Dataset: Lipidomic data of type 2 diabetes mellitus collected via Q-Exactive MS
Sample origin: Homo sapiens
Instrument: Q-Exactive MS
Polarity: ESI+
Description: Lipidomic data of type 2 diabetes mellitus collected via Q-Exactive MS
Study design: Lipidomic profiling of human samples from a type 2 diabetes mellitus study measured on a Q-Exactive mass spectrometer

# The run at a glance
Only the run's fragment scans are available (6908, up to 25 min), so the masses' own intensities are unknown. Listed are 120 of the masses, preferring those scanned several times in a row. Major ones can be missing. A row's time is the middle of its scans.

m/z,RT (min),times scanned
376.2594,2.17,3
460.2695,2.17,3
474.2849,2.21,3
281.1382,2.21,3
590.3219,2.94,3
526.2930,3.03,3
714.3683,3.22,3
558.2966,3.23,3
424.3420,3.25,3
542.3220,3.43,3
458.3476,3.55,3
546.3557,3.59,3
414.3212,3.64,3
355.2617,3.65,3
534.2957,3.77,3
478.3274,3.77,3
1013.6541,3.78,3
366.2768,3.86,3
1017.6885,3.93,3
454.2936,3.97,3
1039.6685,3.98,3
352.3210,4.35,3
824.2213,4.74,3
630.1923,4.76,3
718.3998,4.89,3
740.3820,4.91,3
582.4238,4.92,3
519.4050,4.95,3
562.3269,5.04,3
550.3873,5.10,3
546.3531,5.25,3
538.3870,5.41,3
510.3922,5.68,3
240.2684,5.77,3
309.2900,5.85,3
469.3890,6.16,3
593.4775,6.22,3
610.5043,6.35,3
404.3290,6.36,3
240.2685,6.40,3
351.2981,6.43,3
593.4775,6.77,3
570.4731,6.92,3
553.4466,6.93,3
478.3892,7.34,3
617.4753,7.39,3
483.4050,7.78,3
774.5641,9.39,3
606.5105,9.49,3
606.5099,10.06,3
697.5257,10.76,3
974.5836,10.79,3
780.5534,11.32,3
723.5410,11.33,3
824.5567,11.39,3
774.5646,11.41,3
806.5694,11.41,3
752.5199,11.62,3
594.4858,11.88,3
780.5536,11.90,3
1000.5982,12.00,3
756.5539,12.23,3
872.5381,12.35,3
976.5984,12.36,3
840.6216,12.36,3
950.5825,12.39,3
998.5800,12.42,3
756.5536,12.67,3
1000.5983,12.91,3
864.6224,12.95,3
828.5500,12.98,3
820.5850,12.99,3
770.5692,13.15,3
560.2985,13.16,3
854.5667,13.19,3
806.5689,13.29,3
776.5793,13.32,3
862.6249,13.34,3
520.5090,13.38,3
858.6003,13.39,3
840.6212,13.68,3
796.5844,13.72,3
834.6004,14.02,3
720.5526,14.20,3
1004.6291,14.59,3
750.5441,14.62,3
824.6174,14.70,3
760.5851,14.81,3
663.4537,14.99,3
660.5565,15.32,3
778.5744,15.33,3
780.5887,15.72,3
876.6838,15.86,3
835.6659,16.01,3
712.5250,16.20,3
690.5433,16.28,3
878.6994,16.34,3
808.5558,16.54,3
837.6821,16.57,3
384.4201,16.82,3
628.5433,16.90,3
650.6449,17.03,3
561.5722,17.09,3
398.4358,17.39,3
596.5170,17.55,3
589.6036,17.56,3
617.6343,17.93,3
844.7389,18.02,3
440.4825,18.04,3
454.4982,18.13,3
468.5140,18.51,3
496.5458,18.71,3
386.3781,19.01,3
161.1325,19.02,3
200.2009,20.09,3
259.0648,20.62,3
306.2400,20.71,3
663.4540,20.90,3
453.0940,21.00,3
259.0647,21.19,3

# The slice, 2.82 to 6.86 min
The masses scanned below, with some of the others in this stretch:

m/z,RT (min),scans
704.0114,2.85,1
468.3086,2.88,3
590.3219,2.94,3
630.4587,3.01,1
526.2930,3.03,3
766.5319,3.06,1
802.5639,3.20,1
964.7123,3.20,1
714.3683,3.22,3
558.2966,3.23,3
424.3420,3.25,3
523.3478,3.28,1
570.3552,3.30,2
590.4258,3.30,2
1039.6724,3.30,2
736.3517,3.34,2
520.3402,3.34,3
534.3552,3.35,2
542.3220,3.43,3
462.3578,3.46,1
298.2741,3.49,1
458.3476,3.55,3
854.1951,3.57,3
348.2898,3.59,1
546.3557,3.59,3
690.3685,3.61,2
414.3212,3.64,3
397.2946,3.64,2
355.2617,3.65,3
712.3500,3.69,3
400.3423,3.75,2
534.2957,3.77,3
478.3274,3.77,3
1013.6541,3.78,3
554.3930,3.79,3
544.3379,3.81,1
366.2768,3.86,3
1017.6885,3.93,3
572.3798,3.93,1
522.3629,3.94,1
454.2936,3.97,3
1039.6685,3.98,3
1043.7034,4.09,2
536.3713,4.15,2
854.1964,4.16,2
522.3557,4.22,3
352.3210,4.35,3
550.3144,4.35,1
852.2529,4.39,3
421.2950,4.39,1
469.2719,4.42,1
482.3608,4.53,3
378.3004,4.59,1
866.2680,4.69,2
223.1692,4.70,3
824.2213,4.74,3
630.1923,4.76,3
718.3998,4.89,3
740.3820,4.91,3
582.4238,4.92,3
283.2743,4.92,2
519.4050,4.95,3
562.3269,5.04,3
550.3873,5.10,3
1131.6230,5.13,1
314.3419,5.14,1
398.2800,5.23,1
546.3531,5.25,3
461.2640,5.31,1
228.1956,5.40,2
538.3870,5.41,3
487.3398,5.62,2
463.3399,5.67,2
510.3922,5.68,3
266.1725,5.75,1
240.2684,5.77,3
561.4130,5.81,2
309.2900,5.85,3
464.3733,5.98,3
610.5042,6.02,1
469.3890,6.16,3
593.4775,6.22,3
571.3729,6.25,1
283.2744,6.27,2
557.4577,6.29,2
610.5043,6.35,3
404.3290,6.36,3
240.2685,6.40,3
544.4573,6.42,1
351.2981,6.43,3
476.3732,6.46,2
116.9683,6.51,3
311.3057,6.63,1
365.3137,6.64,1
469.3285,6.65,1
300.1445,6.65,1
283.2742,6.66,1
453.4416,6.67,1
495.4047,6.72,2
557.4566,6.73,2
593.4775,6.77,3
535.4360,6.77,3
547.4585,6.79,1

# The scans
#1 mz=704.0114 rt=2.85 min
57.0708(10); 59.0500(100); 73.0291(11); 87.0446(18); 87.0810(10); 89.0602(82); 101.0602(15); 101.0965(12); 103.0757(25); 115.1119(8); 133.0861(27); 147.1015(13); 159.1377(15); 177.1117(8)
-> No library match. No confident formula. By mass alone: 133.0861 C6H13O3+, 115.1119 C7H15O+, 103.0757 C5H11O2+, 101.0965 C6H13O+, 101.0602 C5H9O2+, 89.0602 C4H9O2+, 87.0810 C5H11O+, 87.0446 C4H7O2+, 73.0291 C3H5O2+. Commonly read as 133.0861 (polyethylene glycol unit), 89.0602 (polyethylene glycol unit), though other structures fit.

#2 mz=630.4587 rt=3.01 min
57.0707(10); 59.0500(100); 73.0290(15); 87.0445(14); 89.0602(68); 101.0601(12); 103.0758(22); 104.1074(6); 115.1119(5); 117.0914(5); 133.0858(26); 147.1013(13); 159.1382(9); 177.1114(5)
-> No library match. No confident formula. By mass alone: 159.1382 C9H19O2+, 117.0914 C6H13O2+, 104.1074 C5H14NO+, 103.0758 C5H11O2+, 101.0601 C5H9O2+, 89.0602 C4H9O2+, 87.0445 C4H7O2+, 73.0290 C3H5O2+. Commonly read as 89.0602 (polyethylene glycol unit), though other structures fit.

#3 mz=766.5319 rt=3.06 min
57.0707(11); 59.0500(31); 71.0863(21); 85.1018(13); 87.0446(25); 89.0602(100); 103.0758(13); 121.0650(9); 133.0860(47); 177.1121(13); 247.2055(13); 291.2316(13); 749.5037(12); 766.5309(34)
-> C39H76NO13+; most likely C39H72O13 as [M+NH4]+. No structure assigned. Likely class: Phenol ethers.
Chance of each structure for C39H72O13 [M+NH4]+:
- CCCCCCCCCc1ccc(OCCOCCOCCOCCOCCOCCOCCOCCOCCOCCOCCOCCO)cc1 (0.50)
- CCCCCCCCc1ccc(OCCOCCOCCOCCOCCOCCOCCOCCOCCOCCOCCOCCOC)cc1 (0.04)
- CCCCCCCCCc1ccccc1OCCOCCOCCOCCOCCOCCOCCOCCOCCOCCOCCOCCO (in silico) (0.03)
- none of these (0.43)
Peak assignments:
- 57.0707 C4H9+
- 59.0500 C3H7O+
- 71.0863 C5H11+
- 85.1018 C6H13+
- 87.0446 C4H7O2+
- 89.0602 C4H9O2+
- 103.0758 C5H11O2+
- 121.0650 C8H9O+
- 133.0860 C6H13O3+
- 177.1121 C8H17O4+
- 247.2055 C17H27O+
- 766.5309 C39H76NO13+ precursor

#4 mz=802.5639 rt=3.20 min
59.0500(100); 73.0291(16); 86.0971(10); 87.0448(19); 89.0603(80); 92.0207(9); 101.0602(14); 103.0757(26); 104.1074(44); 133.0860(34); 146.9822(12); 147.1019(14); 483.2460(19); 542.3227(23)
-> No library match. No confident formula. By mass alone: 147.1019 C7H15O3+, 133.0860 C6H13O3+, 104.1074 C5H14NO+, 103.0757 C5H11O2+, 101.0602 C5H9O2+, 89.0603 C4H9O2+, 87.0448 C4H7O2+, 86.0971 C5H12N+, 73.0291 C3H5O2+. Commonly read as 133.0860 (polyethylene glycol unit), 104.1074 (choline), 89.0603 (polyethylene glycol unit), though other structures fit.

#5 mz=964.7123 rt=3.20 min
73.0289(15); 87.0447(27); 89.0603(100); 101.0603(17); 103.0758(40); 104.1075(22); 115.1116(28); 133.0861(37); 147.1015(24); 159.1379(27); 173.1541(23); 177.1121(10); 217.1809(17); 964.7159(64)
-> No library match. No confident formula. By mass alone: 173.1541 C10H21O2+, 133.0861 C6H13O3+, 104.1075 C5H14NO+, 103.0758 C5H11O2+, 101.0603 C5H9O2+, 89.0603 C4H9O2+, 87.0447 C4H7O2+, 73.0289 C3H5O2+. Commonly read as 133.0861 (polyethylene glycol unit), 104.1075 (choline), 89.0603 (polyethylene glycol unit), though other structures fit.

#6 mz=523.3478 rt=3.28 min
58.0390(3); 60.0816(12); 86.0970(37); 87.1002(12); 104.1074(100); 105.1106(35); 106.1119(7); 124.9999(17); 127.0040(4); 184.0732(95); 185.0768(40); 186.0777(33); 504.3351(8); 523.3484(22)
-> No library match. No confident formula. By mass alone: 104.1074 C5H14NO+, 86.0970 C5H12N+. Commonly read as 104.1074 (choline), though other structures fit.

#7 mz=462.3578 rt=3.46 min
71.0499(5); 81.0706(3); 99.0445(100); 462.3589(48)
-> Ion formula probably C28H48NO4+.
Peak assignments:
- 71.0499 C4H7O+
- 99.0445 C5H7O2+
- 462.3589 C28H48NO4+ precursor

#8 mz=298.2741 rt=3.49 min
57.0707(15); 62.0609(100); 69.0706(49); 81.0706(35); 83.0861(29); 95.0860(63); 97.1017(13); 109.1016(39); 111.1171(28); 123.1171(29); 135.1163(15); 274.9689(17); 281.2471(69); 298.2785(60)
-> N-acylethanolamine; NAE 16:1; C18H35NO2; [M+H]+.
Peak assignments:
- 57.0707 C4H9+
- 62.0609 C2H8NO+
- 69.0706 C5H9+
- 81.0706 C6H9+
- 83.0861 C6H11+
- 95.0860 C7H11+
- 97.1017 C7H13+
- 109.1016 C8H13+ (C10H23NO2 lost)
- 111.1171 C8H15+ (C10H21NO2 lost)
- 123.1171 C9H15+ (C9H21NO2 lost)
- 135.1163 C10H15+
- 298.2785 C18H36NO2+ precursor

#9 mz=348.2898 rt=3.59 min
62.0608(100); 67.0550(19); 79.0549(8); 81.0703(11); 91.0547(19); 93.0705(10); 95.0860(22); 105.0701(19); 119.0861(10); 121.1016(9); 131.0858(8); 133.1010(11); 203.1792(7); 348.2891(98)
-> [M+H]+ of NAE 20:4, C22H37NO2 (rule-based lipid annotation).
Peak assignments:
- 62.0608 C2H8NO+
- 67.0550 C5H7+
- 79.0549 C6H7+
- 81.0703 C6H9+
- 91.0547 C7H7+
- 93.0705 C7H9+
- 95.0860 C7H11+
- 105.0701 C8H9+
- 119.0861 C9H11+
- 121.1016 C9H13+
- 131.0858 C10H11+
- 133.1010 C10H13+
- 203.1792 C15H23+ (C7H15NO2 lost)
- 348.2891 C22H38NO2+ precursor

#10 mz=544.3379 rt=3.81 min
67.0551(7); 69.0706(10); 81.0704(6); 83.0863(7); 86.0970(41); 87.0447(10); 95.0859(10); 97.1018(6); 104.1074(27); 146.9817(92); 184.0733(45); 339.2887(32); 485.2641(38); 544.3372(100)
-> Ion formula C26H52NNaO7P+; adduct and structure open.
Peak assignments:
- 67.0551 C5H7+
- 69.0706 C5H9+
- 81.0704 C6H9+
- 83.0863 C6H11+
- 86.0970 C5H12N+
- 87.0447 C4H7O2+
- 95.0859 C7H11+
- 97.1018 C7H13+
- 104.1074 C5H14NO+
- 146.9817 C2H5NaO4P+
- 339.2887 C19H40NaO3+
- 485.2641 C23H43NaO7P+ (C3H9N lost)
- 544.3372 C26H52NNaO7P+ precursor

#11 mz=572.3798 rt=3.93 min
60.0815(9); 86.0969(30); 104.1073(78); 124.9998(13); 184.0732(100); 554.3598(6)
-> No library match. No confident formula. By mass alone: 104.1073 C5H14NO+, 86.0969 C5H12N+, 60.0815 C3H10N+. Commonly read as 104.1073 (choline), though other structures fit.

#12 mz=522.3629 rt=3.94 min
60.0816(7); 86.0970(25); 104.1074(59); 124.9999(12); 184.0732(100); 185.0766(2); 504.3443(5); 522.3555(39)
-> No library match. No confident formula. By mass alone: 104.1074 C5H14NO+, 86.0970 C5H12N+. Commonly read as 104.1074 (choline), though other structures fit.

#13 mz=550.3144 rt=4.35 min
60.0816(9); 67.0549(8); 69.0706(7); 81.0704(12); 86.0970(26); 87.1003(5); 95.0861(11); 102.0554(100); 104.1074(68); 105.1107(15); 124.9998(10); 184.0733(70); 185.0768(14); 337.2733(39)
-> Ion formula probably C26H49NO9P+.
Peak assignments:
- 60.0816 C3H10N+
- 67.0549 C5H7+
- 69.0706 C5H9+
- 81.0704 C6H9+
- 86.0970 C5H12N+
- 95.0861 C7H11+
- 102.0554 C4H8NO2+
- 104.1074 C5H14NO+
- 124.9998 C2H6O4P+
- 184.0733 C5H15NO4P+

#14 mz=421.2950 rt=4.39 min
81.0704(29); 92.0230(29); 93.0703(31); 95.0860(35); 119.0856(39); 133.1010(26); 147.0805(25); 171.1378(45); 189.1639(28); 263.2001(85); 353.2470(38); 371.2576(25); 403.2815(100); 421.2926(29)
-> Ion formula C25H41O5+; adduct and structure open.
Peak assignments:
- 81.0704 C6H9+
- 93.0703 C7H9+
- 95.0860 C7H11+
- 119.0856 C9H11+
- 133.1010 C10H13+
- 147.0805 C10H11O+
- 171.1378 C10H19O2+
- 189.1639 C14H21+
- 421.2926 C25H41O5+ precursor

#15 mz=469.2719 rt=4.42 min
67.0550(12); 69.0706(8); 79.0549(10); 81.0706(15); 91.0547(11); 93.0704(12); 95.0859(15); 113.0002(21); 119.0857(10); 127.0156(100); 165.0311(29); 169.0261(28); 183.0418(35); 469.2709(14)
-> Ion formula C25H42O6P+; adduct and structure open. Another ion of the same compound would help confirm this.
Peak assignments:
- 67.0550 C5H7+
- 69.0706 C5H9+
- 79.0549 C6H7+
- 81.0706 C6H9+
- 91.0547 C7H7+
- 93.0704 C7H9+
- 95.0859 C7H11+
- 113.0002 CH6O4P+
- 119.0857 C9H11+
- 127.0156 C2H8O4P+
- 165.0311 C5H10O4P+
- 169.0261 C4H10O5P+
- 183.0418 C5H12O5P+
- 469.2709 C25H42O6P+ precursor

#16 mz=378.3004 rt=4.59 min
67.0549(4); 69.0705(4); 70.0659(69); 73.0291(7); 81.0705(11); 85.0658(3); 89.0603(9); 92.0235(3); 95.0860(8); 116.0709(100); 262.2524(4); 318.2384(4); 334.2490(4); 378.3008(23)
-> Ion formula C23H40NO3+; adduct and structure open.
Peak assignments:
- 70.0659 C4H8N+
- 73.0291 C3H5O2+
- 81.0705 C6H9+
- 95.0860 C7H11+
- 116.0709 C5H10NO2+
- 378.3008 C23H40NO3+ precursor

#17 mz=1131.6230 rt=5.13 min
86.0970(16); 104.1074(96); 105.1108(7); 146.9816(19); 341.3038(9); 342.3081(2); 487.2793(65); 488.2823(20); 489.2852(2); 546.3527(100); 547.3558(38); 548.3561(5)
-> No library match. No confident formula. By mass alone: 104.1074 C5H14NO+, 86.0970 C5H12N+. Commonly read as 104.1074 (choline), though other structures fit.

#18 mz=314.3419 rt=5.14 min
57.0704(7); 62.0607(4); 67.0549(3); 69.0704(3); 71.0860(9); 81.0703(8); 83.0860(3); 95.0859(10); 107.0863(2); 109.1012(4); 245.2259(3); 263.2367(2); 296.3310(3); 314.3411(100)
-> Ion formula probably C20H44NO+.
Peak assignments:
- 57.0704 C4H9+
- 62.0607 C2H8NO+
- 67.0549 C5H7+
- 69.0704 C5H9+
- 71.0860 C5H11+
- 81.0703 C6H9+
- 83.0860 C6H11+
- 95.0859 C7H11+
- 109.1012 C8H13+
- 314.3411 C20H44NO+ precursor

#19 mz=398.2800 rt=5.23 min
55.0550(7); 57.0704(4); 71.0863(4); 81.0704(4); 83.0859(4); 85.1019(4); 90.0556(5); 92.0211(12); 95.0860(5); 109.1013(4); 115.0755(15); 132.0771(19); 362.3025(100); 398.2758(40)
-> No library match. No confident formula. By mass alone: 115.0755 C6H11O2+, 95.0860 C7H11+.

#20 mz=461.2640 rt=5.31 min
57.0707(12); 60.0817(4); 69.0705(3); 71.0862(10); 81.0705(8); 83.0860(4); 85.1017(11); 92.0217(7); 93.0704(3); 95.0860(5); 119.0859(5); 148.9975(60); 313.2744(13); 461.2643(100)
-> [M+Na]+ of C21H43O7P; a weak lead is CCCCCCCCCCCCCCCC(=O)OCC(O)COP(=O)(OC)OC or something close to it. Likely class: Glycerophospholipids.
Peak assignments:
- 57.0707 C4H9+
- 69.0705 C5H9+
- 71.0862 C5H11+
- 81.0705 C6H9+
- 83.0860 C6H11+
- 85.1017 C6H13+
- 93.0704 C7H9+
- 95.0860 C7H11+
- 119.0859 C9H11+
- 148.9975 C2H7NaO4P+
- 313.2744 C19H37O3+ (C2H6NaO4P lost)
- 461.2643 C21H43NaO7P+ precursor

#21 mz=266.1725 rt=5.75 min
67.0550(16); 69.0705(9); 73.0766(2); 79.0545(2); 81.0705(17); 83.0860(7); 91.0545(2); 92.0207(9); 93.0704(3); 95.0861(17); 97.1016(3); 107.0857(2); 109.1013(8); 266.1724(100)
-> Ion formula C13H25NNaO3+; adduct and structure open. Another ion of the same compound would help confirm this.
Peak assignments:
- 67.0550 C5H7+ (C8H18NNaO3 lost)
- 69.0705 C5H9+ (C8H16NNaO3 lost)
- 79.0545 C6H7+
- 81.0705 C6H9+ (C7H16NNaO3 lost)
- 83.0860 C6H11+ (C7H14NNaO3 lost)
- 91.0545 C7H7+
- 93.0704 C7H9+
- 95.0861 C7H11+ (C6H14NNaO3 lost)
- 97.1016 C7H13+ (C6H12NNaO3 lost)
- 107.0857 C8H11+
- 109.1013 C8H13+ (C5H12NNaO3 lost)
- 266.1724 C13H25NNaO3+ precursor

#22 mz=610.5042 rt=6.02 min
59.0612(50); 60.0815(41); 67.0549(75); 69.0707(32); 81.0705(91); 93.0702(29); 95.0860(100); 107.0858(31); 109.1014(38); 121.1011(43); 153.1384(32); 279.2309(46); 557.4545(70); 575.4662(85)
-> Ion formula C36H68NO6+; adduct and structure open.
Peak assignments:
- 67.0549 C5H7+
- 69.0707 C5H9+
- 81.0705 C6H9+
- 93.0702 C7H9+
- 95.0860 C7H11+
- 107.0858 C8H11+
- 109.1014 C8H13+
- 121.1011 C9H13+

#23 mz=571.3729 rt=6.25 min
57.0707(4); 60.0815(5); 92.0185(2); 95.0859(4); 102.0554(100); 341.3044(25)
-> Ion formula probably C26H56N2O9P+. Another ion of the same compound would help confirm this.
Peak assignments:
- 57.0707 C4H9+
- 60.0815 C3H10N+
- 95.0859 C7H11+
- 102.0554 C4H8NO2+

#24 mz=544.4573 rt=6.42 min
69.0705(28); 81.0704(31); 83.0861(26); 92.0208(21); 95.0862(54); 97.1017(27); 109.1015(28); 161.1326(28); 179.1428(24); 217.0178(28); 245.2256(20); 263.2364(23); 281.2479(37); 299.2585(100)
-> C31H62NO6+; most likely C31H58O6 as [M+NH4]+. No structure assigned.
Peak assignments:
- 69.0705 C5H9+
- 81.0704 C6H9+
- 83.0861 C6H11+
- 95.0862 C7H11+
- 97.1017 C7H13+
- 109.1015 C8H13+
- 161.1326 C12H17+
- 179.1428 C12H19O+
- 281.2479 C18H33O2+
- 299.2585 C18H35O3+

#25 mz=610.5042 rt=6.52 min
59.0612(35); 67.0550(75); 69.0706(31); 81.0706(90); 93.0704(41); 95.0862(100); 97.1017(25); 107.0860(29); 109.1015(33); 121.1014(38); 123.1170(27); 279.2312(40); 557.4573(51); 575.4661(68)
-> Ion formula C36H68NO6+; adduct and structure open.
Peak assignments:
- 67.0550 C5H7+
- 69.0706 C5H9+
- 81.0706 C6H9+
- 93.0704 C7H9+
- 95.0862 C7H11+
- 97.1017 C7H13+
- 107.0860 C8H11+
- 109.1015 C8H13+
- 121.1014 C9H13+
- 123.1170 C9H15+
- 557.4573 C36H61O4+ (2 H2O + NH3 lost)

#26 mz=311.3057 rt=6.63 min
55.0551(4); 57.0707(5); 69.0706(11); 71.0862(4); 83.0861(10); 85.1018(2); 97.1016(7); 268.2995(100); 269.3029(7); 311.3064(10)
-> Ion formula C19H39N2O+; adduct and structure open.

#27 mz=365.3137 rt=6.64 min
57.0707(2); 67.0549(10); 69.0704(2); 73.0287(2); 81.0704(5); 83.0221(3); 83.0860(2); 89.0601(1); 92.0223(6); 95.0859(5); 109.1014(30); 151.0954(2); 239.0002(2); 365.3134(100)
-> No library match. No confident formula. By mass alone: 109.1014 C8H13+, 95.0859 C7H11+, 83.0860 C6H11+, 81.0704 C6H9+, 73.0287 C3H5O2+, 69.0704 C5H9+, 67.0549 C5H7+.

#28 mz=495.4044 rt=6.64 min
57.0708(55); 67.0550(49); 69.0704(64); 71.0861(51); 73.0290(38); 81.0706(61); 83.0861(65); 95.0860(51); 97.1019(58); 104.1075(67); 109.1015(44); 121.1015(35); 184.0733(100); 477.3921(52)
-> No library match. No confident formula. By mass alone: 121.1015 C9H13+, 109.1015 C8H13+, 104.1075 C5H14NO+, 97.1019 C7H13+, 95.0860 C7H11+, 83.0861 C6H11+, 81.0706 C6H9+, 73.0290 C3H5O2+, 71.0861 C5H11+, 69.0704 C5H9+, 67.0550 C5H7+. Commonly read as 104.1075 (choline), though other structures fit.

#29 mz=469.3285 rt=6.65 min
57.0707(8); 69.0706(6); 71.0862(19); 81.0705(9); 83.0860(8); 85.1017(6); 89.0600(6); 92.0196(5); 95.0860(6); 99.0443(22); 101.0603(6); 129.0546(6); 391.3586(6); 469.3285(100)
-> Ion formula probably C28H46NaO4+. Another ion of the same compound would help confirm this.
Peak assignments:
- 57.0707 C4H9+
- 69.0706 C5H9+
- 71.0862 C5H11+
- 81.0705 C6H9+
- 83.0860 C6H11+
- 85.1017 C6H13+
- 95.0860 C7H11+
- 99.0443 C5H7O2+
- 101.0603 C5H9O2+
- 129.0546 C6H9O3+
- 469.3285 C28H46NaO4+ precursor

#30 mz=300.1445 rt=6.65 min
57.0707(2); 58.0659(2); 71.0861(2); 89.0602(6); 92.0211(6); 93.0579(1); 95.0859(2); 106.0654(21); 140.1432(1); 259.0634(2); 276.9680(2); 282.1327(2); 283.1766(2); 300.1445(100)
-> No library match. Candidate ion formulas, none certain: C14H22NO6+, score 0.90. The first would be C14H21NO6 as [M+H]+. If C14H22NO6+: assigned ions: 140.1432 C9H18N+, 106.0654 C7H8N+, 95.0859 C7H11+, 89.0602 C4H9O2+, 71.0861 C5H11+, 58.0659 C3H8N+, 57.0707 C4H9+.

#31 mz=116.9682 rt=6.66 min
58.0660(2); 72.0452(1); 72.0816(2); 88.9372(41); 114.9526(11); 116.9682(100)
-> Reads as inorganic or metal-containing ion.

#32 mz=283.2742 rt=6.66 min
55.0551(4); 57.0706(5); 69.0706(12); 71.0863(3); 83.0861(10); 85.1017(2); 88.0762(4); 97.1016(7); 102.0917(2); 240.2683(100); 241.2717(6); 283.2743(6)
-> C17H35N2O+; most likely C17H34N2O as [M+H]+. No structure assigned.

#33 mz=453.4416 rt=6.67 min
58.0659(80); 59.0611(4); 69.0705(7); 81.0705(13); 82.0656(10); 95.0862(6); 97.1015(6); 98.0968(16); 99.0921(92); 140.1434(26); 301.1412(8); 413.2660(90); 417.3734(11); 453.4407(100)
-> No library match. No confident formula. By mass alone: 140.1434 C9H18N+, 99.0921 C5H11N2+, 98.0968 C6H12N+, 97.1015 C7H13+, 95.0862 C7H11+, 82.0656 C5H8N+, 81.0705 C6H9+, 69.0705 C5H9+.

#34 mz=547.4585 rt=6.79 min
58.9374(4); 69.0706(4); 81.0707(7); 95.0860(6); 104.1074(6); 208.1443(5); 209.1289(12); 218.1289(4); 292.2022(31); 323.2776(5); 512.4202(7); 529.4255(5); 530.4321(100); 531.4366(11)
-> Ion formula probably C32H59N4O3+.
Peak assignments:
- 69.0706 C5H9+
- 81.0707 C6H9+
- 95.0860 C7H11+
- 104.1074 C5H14NO+
- 208.1443 C11H18N3O+
- 209.1289 C11H17N2O2+
- 218.1289 C12H16N3O+
- 292.2022 C16H26N3O2+
- 530.4321 C32H56N3O3+ (NH3 lost)

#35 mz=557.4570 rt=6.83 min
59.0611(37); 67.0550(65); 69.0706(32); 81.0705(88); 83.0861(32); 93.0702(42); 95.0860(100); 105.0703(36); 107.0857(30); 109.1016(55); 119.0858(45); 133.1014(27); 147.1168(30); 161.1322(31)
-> Ion formula C36H61O4+; adduct and structure open. Likely class: Fatty Acyls.
Peak assignments:
- 67.0550 C5H7+
- 69.0706 C5H9+
- 81.0705 C6H9+
- 83.0861 C6H11+
- 93.0702 C7H9+
- 95.0860 C7H11+
- 105.0703 C8H9+
- 107.0857 C8H11+
- 109.1016 C8H13+
- 119.0858 C9H11+
- 133.1014 C10H13+
- 147.1168 C11H15+
- 161.1322 C12H17+

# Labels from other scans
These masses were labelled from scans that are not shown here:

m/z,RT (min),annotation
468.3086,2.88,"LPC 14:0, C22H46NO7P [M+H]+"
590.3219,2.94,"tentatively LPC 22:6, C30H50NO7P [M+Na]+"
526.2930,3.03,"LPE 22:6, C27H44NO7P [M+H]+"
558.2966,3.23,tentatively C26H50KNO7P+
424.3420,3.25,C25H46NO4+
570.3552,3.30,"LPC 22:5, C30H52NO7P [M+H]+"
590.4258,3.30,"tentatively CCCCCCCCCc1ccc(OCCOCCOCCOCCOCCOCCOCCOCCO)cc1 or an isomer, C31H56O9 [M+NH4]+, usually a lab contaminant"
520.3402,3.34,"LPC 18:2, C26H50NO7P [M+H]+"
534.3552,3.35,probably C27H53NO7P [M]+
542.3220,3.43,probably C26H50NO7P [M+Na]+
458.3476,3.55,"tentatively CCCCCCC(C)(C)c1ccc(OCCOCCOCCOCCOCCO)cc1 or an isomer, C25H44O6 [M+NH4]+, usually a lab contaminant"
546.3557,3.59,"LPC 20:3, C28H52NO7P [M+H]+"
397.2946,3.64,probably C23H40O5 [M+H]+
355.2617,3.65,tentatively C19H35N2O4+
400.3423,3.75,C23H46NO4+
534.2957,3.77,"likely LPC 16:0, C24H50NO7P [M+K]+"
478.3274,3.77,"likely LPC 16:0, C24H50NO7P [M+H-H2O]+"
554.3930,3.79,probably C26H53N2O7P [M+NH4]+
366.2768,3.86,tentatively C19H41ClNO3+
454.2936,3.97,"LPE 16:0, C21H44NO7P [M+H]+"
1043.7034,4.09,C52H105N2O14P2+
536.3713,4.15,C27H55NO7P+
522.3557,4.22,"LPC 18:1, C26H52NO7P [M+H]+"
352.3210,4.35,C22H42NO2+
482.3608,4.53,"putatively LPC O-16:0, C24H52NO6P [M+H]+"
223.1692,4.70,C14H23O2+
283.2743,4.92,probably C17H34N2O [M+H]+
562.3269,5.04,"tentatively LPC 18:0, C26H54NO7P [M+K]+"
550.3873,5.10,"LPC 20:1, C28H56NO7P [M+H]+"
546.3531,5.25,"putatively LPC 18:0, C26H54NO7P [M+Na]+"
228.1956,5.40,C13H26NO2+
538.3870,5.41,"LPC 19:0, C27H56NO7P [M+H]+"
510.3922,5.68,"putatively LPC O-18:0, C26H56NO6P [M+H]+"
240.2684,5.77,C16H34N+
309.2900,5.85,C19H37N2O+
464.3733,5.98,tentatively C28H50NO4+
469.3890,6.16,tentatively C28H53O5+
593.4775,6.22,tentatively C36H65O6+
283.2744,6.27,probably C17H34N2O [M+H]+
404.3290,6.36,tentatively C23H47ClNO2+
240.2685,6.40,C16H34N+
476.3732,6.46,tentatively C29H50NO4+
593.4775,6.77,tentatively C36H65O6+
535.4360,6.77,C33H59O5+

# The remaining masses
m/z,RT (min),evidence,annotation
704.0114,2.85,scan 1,unknown
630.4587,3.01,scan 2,unknown
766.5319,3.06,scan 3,probably C39H72O13 [M+NH4]+
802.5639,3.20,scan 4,unknown
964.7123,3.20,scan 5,unknown
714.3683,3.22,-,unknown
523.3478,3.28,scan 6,unknown
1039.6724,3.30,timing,probably [2M+H]+ of the molecule that gives 520.3402 (LPC 18:2)
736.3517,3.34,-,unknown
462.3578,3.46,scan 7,tentatively C28H48NO4+
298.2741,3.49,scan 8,"NAE 16:1, C18H35NO2 [M+H]+"
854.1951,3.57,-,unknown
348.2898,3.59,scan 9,"NAE 20:4, C22H37NO2 [M+H]+"
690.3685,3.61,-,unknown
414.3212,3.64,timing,probably [M+NH4]+ of the molecule that gives 397.2946 (C23H40O5)
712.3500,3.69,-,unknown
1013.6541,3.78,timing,probably [2M+Na]+ of the molecule that gives 534.2957 (likely LPC 16:0)
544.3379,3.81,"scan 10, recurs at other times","C26H52NNaO7P+ (perhaps background, or a peak's tail)"
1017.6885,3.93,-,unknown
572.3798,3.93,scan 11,unknown
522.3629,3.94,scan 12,unknown
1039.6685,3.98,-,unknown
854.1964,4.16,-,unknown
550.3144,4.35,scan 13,tentatively C26H49NO9P+
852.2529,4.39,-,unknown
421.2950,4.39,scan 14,C25H41O5+
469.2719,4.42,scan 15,probably C25H42O6P+
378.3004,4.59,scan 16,C23H40NO3+
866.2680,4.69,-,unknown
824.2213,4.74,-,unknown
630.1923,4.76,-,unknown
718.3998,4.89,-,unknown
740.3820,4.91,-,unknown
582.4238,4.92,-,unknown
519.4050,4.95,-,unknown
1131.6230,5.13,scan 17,unknown
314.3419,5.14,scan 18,tentatively C20H44NO+
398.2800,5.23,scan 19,unknown
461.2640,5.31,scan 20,"tentatively CCCCCCCCCCCCCCCC(=O)OCC(O)COP(=O)(OC)OC or an isomer, C21H43O7P [M+Na]+"
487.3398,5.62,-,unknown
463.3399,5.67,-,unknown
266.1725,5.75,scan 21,probably C13H25NNaO3+
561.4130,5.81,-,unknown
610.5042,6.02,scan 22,C36H68NO6+
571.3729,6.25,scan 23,tentatively C26H56N2O9P+
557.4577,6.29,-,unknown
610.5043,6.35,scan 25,C36H68NO6+
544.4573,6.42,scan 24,probably C31H58O6 [M+NH4]+
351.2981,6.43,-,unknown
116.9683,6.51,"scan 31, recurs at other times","probably an inorganic or metal-containing ion (perhaps background, or a peak's tail)"
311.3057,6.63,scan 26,probably C19H39N2O+
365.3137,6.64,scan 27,unknown
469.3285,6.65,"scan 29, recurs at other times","tentatively C28H46NaO4+ (perhaps background, or a peak's tail)"
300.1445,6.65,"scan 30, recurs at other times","unknown (perhaps background, or a peak's tail)"
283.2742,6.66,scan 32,probably C17H34N2O [M+H]+
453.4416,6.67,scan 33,unknown
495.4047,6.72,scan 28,unknown
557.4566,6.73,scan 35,C36H61O4+
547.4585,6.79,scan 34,tentatively C32H59N4O3+

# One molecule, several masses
- At 3.34 min, 2 masses probably come from one molecule, LPC 18:2 (C26H50NO7P): 520.3402 [M+H]+ and 1039.6724 [2M+H]+.
- At 3.64 min, 2 masses probably come from one molecule, C23H40O5: 397.2946 [M+H]+ and 414.3212 [M+NH4]+.
- At 3.77 min, 2 masses probably come from one molecule, likely LPC 16:0 (C24H50NO7P): 534.2957 [M+K]+ and 1013.6541 [2M+Na]+.